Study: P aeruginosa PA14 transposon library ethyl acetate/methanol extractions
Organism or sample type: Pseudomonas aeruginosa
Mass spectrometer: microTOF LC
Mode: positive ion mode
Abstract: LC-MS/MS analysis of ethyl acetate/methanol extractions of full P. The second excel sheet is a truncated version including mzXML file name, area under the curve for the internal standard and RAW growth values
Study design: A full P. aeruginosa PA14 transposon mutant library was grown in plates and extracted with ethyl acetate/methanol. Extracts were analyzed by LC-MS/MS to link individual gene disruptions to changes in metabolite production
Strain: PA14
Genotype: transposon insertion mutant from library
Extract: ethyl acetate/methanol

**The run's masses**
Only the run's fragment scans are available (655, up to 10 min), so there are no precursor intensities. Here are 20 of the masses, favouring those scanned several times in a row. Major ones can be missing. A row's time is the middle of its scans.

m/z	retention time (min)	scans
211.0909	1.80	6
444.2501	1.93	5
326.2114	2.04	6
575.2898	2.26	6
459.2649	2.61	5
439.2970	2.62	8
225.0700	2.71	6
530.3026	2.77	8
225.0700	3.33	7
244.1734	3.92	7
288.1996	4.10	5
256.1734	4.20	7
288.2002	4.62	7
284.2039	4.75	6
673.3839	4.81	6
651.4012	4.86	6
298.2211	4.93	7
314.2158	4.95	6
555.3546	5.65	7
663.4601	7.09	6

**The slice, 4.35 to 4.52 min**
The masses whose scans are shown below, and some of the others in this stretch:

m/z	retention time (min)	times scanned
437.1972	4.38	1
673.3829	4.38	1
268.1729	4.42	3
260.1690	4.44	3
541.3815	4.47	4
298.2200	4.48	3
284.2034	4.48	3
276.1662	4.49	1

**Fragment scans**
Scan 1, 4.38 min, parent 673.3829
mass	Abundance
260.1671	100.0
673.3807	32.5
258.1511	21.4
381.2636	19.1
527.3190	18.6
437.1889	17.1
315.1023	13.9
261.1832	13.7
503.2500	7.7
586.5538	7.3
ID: Best ion formula, uncertain: C32H58NaO13+. This scan alone may not settle the call. Some main peaks are unassigned, so the spectrum may be mixed.

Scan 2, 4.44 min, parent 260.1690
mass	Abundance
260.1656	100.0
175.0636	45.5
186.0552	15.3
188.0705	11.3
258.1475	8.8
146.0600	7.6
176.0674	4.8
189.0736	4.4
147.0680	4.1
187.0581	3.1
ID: C16H22NO2+; most likely C16H21NO2 as [M+H]+. No structure assigned. Confidence 0.75.
Assigned peaks: 260.1656 = C16H22NO2+ precursor; 188.0705 = C11H10NO2+; 146.0600 = C9H8NO+
Possible structures for C16H21NO2 [M+H]+ (probability): 2-heptyl-3-hydroxy-4(1H)-Quinolone, CCCCCCCc1nc2ccccc2c(O)c1O 0.24; not listed 0.76

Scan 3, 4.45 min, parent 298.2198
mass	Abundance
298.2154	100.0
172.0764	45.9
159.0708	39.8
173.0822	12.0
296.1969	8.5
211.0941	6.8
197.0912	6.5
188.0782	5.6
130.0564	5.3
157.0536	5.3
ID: Best ion formula, uncertain: C20H28NO+. This scan alone may not settle the call.

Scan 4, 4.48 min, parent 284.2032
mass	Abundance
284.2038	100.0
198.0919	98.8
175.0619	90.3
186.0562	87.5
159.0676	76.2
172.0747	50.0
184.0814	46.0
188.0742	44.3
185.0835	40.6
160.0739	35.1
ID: C19H26NO+; most likely C19H25NO as [M+H]+. No structure assigned.

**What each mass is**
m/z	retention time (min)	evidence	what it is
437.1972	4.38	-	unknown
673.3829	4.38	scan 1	tentatively C32H58NaO13+ (the spectrum may be mixed)
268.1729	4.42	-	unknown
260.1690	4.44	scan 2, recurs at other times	probably C16H21NO2 [M+H]+ (perhaps background, or a peak's tail)
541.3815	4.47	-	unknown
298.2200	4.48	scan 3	tentatively C20H28NO+
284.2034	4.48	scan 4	probably C19H25NO [M+H]+
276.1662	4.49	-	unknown